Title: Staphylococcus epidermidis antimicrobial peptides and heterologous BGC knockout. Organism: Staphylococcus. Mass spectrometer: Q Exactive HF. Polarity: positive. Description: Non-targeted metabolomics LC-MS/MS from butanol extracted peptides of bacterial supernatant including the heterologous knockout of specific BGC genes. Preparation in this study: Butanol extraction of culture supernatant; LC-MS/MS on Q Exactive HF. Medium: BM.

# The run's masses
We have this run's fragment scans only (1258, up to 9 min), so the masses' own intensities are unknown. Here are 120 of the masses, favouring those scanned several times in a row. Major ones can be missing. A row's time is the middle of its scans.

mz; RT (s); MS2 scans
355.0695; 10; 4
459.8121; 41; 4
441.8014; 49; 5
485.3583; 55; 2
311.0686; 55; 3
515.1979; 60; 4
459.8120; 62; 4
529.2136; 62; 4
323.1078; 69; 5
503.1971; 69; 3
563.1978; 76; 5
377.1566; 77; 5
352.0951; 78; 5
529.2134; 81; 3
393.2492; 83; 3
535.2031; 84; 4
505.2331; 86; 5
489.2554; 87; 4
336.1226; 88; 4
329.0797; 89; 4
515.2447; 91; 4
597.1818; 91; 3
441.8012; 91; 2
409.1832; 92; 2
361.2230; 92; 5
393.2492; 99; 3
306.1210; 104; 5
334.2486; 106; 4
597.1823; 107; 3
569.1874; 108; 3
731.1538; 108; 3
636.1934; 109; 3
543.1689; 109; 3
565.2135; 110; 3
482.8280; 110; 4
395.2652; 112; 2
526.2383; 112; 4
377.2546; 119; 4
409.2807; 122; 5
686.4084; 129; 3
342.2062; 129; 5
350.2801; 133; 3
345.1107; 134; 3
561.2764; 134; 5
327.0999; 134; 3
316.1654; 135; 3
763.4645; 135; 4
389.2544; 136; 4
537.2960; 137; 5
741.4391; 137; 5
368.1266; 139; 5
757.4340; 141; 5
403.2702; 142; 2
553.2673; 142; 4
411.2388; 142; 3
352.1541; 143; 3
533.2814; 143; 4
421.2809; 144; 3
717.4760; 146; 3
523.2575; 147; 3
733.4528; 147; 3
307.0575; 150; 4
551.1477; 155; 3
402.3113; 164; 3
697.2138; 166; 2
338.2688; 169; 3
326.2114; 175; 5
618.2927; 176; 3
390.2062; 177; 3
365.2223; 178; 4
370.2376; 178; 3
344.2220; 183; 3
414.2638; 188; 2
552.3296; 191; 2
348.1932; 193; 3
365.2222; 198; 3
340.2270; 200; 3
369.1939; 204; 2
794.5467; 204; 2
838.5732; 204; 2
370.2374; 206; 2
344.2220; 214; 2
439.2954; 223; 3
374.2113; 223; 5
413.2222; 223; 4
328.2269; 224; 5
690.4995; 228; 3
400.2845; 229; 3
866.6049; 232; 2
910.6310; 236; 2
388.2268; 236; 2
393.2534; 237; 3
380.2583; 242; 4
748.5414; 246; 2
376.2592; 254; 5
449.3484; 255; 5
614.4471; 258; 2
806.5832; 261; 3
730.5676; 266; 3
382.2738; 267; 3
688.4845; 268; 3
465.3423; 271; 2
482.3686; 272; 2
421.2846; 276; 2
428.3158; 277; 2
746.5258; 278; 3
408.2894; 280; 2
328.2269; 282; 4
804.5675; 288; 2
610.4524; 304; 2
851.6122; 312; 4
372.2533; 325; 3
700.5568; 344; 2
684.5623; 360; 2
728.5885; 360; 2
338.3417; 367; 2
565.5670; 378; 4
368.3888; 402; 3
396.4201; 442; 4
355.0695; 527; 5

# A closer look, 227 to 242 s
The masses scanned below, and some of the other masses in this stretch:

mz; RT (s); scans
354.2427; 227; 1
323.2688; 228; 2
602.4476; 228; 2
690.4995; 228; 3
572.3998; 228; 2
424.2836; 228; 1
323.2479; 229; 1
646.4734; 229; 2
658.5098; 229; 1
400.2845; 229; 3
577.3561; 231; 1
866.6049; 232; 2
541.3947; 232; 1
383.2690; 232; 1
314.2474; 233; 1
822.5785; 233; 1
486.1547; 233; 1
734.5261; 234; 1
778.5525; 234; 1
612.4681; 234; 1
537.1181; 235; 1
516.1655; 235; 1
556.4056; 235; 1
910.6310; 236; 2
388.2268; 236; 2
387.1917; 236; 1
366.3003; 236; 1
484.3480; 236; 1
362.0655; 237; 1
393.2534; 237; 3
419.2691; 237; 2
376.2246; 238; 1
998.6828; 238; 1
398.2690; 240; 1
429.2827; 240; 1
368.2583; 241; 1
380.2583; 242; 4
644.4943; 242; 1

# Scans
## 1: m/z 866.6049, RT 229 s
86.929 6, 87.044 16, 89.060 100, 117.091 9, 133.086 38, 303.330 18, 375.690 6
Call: Tentatively CCCCCCCCCOCCOCCOCCOCCOCCOCCOCCOCCOCCOCCOCCOCCOCCOCCOCCOCCO or a related isomer (C41H84O17, [M+NH4]+). Confidence 0.50.
Peak assignments:
  87.044 C4H7O2+
  89.060 C4H9O2+
  117.091 C6H13O2+
  133.086 C6H13O3+
Chance of each structure for C41H84O17 [M+NH4]+:
  CCCCCCCCCOCCOCCOCCOCCOCCOCCOCCOCCOCCOCCOCCOCCOCCOCCOCCOCCO 41%
  other 59%

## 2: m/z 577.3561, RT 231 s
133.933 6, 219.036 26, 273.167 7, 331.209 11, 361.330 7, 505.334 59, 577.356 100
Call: Ion formula C27H54NaO11+; adduct and structure open. Another ion of the same compound would help confirm this.

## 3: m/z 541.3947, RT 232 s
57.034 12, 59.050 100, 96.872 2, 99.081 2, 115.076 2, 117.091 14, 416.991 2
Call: C27H56O10, seen as [M+H]+. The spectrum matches PPG (9), CC(O)COC(C)COC(C)COC(C)COC(C)COC(C)COC(C)COC(C)COC(C)CO (MSI level 2).
Peak assignments:
  57.034 C3H5O+
  59.050 C3H7O+
  99.081 C6H11O+
  115.076 C6H11O2+
  117.091 C6H13O2+

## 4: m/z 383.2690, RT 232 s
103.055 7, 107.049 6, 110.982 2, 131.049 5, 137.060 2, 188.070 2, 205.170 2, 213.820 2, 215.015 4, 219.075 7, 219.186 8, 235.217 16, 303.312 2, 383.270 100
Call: Tentative composition C24H35N2O2+. This scan alone may not settle the call. Confidence 0.75.
Peak assignments:
  103.055 C8H7+
  107.049 C7H7O+
  131.049 C9H7O+
  137.060 C8H9O2+
  205.170 C13H21N2+
  219.186 C14H23N2+
  235.217 C15H27N2+
  383.270 C24H35N2O2+ (precursor)

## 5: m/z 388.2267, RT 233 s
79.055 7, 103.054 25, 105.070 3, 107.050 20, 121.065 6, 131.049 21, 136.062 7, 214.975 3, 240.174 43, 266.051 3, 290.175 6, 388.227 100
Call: Tentative composition C26H30NO2+. Confidence 0.66.
Peak assignments:
  79.055 C6H7+
  103.054 C8H7+
  105.070 C8H9+
  107.050 C7H7O+
  121.065 C8H9O+
  131.049 C9H7O+
  240.174 C17H22N+
  388.227 C26H30NO2+ (precursor)

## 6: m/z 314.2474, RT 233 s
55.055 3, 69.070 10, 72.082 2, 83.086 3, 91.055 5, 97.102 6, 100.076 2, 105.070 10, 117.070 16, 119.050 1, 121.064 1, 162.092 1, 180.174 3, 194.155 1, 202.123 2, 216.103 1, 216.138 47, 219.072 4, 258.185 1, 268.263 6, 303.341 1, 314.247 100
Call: Tentative composition C21H32NO+. Confidence 0.71.
Peak assignments:
  55.055 C4H7+
  69.070 C5H9+
  72.082 C4H10N+
  83.086 C6H11+
  91.055 C7H7+
  97.102 C7H13+
  105.070 C8H9+
  117.070 C9H9+
  216.138 C14H18NO+
  314.247 C21H32NO+ (precursor)
Chance of each structure for C21H31NO [M+H]+:
  Cogazocine, CCC12CCN(CC3CCC3)C(Cc3ccc(O)cc31)C2(C)C 17%
  other 83%

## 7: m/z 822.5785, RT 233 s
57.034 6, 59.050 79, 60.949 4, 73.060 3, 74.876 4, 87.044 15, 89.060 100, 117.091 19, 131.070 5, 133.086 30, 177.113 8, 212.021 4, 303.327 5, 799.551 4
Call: By mass alone: 133.086 C6H13O3+, 117.091 C6H13O2+, 89.060 C4H9O2+, 87.044 C4H7O2+, 59.050 C3H7O+, 57.034 C3H5O+.

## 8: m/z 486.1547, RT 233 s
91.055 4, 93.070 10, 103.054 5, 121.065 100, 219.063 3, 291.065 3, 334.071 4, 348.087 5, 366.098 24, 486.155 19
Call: C28H24NO7+; most likely C28H23NO7 as [M+H]+. No structure assigned. Confidence 0.98.
Peak assignments:
  93.070 C7H9+
  103.054 C8H7+
  121.065 C8H9O+
  348.087 C20H14NO5+
  366.098 C20H16NO6+
  486.155 C28H24NO7+ (precursor)
Chance of each structure for C28H23NO7 [M+H]+:
  COc1cc(-c2c3c(cc4cc(OC)c(O)cc24)C(=O)N(CCc2ccc(O)cc2)C3=O)ccc1O 43%
  other 57%

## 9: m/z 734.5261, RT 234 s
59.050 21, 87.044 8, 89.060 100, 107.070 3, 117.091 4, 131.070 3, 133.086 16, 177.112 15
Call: C35H76NO14+; most likely C35H72O14 as [M+NH4]+. No structure assigned. Confidence 0.75.
Peak assignments:
  59.050 C3H7O+
  87.044 C4H7O2+
  89.060 C4H9O2+
  117.091 C6H13O2+
  133.086 C6H13O3+
  177.112 C8H17O4+
Chance of each structure for C35H72O14 [M+NH4]+:
  CC(CO)OCC(C)OCC(C)OCC(C)OCC(C)OCC(C)OCC(C)OCC(C)OCC(C)OCCOCCOCCOCCO (in silico) 14%
  CCCCCCCCCOCCOCCOCCOCCOCCOCCOCCOCCOCCOCCOCCOCCOCCO 5%
  other 81%

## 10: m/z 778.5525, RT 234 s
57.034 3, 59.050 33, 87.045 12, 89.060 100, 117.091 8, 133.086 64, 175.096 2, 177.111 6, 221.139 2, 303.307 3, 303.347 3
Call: By mass alone: 133.086 C6H13O3+, 117.091 C6H13O2+, 89.060 C4H9O2+, 87.045 C4H7O2+.

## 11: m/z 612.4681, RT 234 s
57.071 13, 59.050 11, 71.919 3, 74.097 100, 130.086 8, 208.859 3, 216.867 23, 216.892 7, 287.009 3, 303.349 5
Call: By mass alone: 130.086 C6H12NO2+, 74.097 C4H12N+. Candidate ion formulas, none certain: C31H66NO10+ 0.19.

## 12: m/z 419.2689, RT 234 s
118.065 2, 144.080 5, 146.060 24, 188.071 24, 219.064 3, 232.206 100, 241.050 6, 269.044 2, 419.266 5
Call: Candidate ion formulas, none certain: C27H35N2O2+ 0.85. If right, neutral C27H34N2O2, [M+H]+. If C27H35N2O2+: fragments: 232.206 C16H26N+, 188.071 C11H10NO2+, 146.060 C9H8NO+, 144.080 C10H10N+.

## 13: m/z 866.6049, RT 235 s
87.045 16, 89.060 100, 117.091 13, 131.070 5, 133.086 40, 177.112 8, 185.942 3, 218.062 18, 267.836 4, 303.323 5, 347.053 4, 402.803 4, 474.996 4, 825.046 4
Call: Tentatively CCCCCCCCCOCCOCCOCCOCCOCCOCCOCCOCCOCCOCCOCCOCCOCCOCCOCCOCCO or a related isomer (C41H84O17, [M+NH4]+). Confidence 0.50.
Peak assignments:
  87.045 C4H7O2+
  89.060 C4H9O2+
  117.091 C6H13O2+
  131.070 C6H11O3+
  133.086 C6H13O3+
  177.112 C8H17O4+
Chance of each structure for C41H84O17 [M+NH4]+:
  CCCCCCCCCOCCOCCOCCOCCOCCOCCOCCOCCOCCOCCOCCOCCOCCOCCOCCOCCO 41%
  other 59%

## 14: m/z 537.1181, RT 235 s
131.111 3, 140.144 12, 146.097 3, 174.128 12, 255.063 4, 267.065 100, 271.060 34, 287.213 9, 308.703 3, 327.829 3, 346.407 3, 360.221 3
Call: By mass alone: 174.128 C12H16N+, 140.144 C9H18N+.

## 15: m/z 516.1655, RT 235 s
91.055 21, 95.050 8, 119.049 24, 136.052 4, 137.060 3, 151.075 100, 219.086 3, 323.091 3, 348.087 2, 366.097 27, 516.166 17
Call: By mass alone: 95.050 C6H7O+, 91.055 C7H7+.

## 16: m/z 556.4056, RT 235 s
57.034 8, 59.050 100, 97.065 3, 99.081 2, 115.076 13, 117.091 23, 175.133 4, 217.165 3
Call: C27H58NO10+; most likely C27H54O10 as [M+NH4]+. No structure assigned. Confidence 0.95. Class: Organooxygen compounds.
Peak assignments:
  57.034 C3H5O+
  59.050 C3H7O+
  115.076 C6H11O2+
  117.091 C6H13O2+
  175.133 C9H19O3+
Chance of each structure for C27H54O10 [M+NH4]+:
  CC(O)COC(C)COC(C)COC(C)COC(C)COC(C)COC(C)COC(C)COCC1CO1 (in silico) 11%
  CC(CO)OCC(C)OCC(C)OCC(C)OCC(C)OCC(C)OCC(C)OCC(C)OCC1CO1 (in silico) 3%
  other 86%

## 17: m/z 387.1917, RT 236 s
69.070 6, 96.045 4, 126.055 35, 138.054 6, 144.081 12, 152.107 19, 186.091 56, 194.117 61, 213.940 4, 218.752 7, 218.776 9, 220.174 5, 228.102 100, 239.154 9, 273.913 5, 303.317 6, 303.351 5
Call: Tentative composition C21H27N2O5+. Confidence 0.68.
Peak assignments:
  69.070 C5H9+
  96.045 C5H6NO+
  126.055 C6H8NO2+
  144.081 C10H10N+
  152.107 C9H14NO+
  186.091 C12H12NO+
  194.117 C11H16NO2+
  228.102 C14H14NO2+
  239.154 C16H19N2+

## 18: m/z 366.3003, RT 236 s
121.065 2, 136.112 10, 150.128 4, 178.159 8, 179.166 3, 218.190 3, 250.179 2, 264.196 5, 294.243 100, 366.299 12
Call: Ion formula C22H40NO3+; adduct and structure open. Confidence 0.99.
Peak assignments:
  136.112 C9H14N+
  178.159 C12H20N+
  264.196 C16H26NO2+
  294.243 C18H32NO2+
  366.299 C22H40NO3+ (precursor)

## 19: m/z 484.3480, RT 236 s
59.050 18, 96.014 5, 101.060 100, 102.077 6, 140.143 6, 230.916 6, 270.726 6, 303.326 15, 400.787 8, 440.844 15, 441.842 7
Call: By mass alone: 101.060 C5H9O2+, 59.050 C3H7O+. Candidate ion formulas, none certain: C23H50NO9+ 0.28.

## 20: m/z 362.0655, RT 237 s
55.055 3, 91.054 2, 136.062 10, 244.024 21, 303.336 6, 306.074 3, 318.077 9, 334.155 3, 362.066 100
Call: Precursor loses CO2 to 318.077. By mass alone: 136.062 C5H6N5+, 91.054 C7H7+, 55.055 C4H7+.

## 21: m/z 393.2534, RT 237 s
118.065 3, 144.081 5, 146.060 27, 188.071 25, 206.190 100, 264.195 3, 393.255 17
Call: Ion formula C25H33N2O2+; adduct and structure open. Confidence 0.99.
Peak assignments:
  144.081 C10H10N+
  146.060 C9H8NO+
  188.071 C11H10NO2+
  206.190 C14H24N+
  393.255 C25H33N2O2+ (precursor)

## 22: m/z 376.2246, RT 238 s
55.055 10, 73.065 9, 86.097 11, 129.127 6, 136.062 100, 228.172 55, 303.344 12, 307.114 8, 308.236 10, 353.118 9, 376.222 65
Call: By mass alone: 136.062 C5H6N5+, 86.097 C5H12N+, 73.065 C4H9O+.

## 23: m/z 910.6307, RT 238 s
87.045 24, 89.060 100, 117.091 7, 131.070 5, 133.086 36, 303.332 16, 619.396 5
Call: C43H92NO18+; most likely C43H88O18 as [M+NH4]+. No structure assigned. Confidence 0.93.
Peak assignments:
  87.045 C4H7O2+
  89.060 C4H9O2+
  117.091 C6H13O2+
  131.070 C6H11O3+
  133.086 C6H13O3+
Chance of each structure for C43H88O18 [M+NH4]+:
  CCCCCCCCCOCCOCCOCCOCCOCCOCCOCCOCCOCCOCCOCCOCCOCCOCCOCCOCCOCCO 34%
  other 66%

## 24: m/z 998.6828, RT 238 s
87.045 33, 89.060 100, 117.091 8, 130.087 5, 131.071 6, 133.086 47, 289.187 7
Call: By mass alone: 133.086 C6H13O3+, 131.071 C6H11O3+, 130.087 C6H12NO2+, 117.091 C6H13O2+, 89.060 C4H9O2+, 87.045 C4H7O2+.

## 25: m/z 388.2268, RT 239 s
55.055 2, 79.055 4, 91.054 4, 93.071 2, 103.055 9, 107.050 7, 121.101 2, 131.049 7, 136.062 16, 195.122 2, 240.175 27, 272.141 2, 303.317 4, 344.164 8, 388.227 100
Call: Tentative composition C26H30NO2+. Confidence 0.66.
Peak assignments:
  55.055 C4H7+
  79.055 C6H7+
  91.054 C7H7+
  93.071 C7H9+
  103.055 C8H7+
  107.050 C7H7O+
  121.101 C9H13+
  131.049 C9H7O+
  240.175 C17H22N+
  388.227 C26H30NO2+ (precursor)

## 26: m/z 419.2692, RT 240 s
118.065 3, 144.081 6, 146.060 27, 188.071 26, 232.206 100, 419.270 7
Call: Formula C27H34N2O2 ([M+H]+), rings plus double bonds: 12. No structure assigned.
Peak assignments:
  144.081 C10H10N+
  146.060 C9H8NO+
  188.071 C11H10NO2+
  232.206 C16H26N+
  419.270 C27H35N2O2+ (precursor)

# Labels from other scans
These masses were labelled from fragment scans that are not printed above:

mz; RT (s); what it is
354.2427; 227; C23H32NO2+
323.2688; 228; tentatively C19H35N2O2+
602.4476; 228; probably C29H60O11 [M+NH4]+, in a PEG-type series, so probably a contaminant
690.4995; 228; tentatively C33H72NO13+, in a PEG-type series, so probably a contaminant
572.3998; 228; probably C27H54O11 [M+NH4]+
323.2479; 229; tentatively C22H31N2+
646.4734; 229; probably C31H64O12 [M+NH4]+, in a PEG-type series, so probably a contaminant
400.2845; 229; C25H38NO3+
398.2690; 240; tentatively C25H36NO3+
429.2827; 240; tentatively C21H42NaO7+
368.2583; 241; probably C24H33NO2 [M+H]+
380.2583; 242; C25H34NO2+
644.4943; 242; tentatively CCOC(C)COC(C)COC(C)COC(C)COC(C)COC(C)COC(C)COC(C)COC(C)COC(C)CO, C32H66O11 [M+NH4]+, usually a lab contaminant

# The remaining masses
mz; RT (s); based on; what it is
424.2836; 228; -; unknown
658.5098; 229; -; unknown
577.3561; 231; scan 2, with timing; probably [M+Na]+ of the molecule that gives 572.3998 (C27H54O11)
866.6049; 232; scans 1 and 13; tentatively CCCCCCCCCOCCOCCOCCOCCOCCOCCOCCOCCOCCOCCOCCOCCOCCOCCOCCOCCO or an isomer, C41H84O17 [M+NH4]+, usually a lab contaminant
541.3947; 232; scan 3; putatively PPG (9), C27H56O10 [M+H]+, usually a lab contaminant
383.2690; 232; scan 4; tentatively C24H35N2O2+
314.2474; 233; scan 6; tentatively C21H32NO+
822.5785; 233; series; likely a PEG-type polymer or detergent, one of a series 44.026 Da apart in neutral mass
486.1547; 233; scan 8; probably C28H23NO7 [M+H]+
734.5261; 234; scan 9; probably C35H72O14 [M+NH4]+, in a PEG-type series, so probably a contaminant
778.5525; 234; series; likely a PEG-type polymer or detergent, one of a series 44.026 Da apart in neutral mass
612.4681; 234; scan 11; unknown
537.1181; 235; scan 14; unknown
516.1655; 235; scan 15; unknown
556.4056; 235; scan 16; probably C27H54O10 [M+NH4]+
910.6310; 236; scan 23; probably C43H88O18 [M+NH4]+, in a PEG-type series, so probably a contaminant
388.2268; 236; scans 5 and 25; tentatively C26H30NO2+
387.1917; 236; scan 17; tentatively C21H27N2O5+
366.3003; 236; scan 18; C22H40NO3+
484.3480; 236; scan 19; unknown
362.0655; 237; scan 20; unknown
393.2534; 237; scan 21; C25H33N2O2+
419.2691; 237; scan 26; probably C27H34N2O2 [M+H]+
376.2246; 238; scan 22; unknown
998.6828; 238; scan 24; unknown

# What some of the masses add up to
- At 228 s, 2 masses probably come from one molecule, C27H54O11: 572.3998 [M+NH4]+ and 577.3561 [M+Na]+.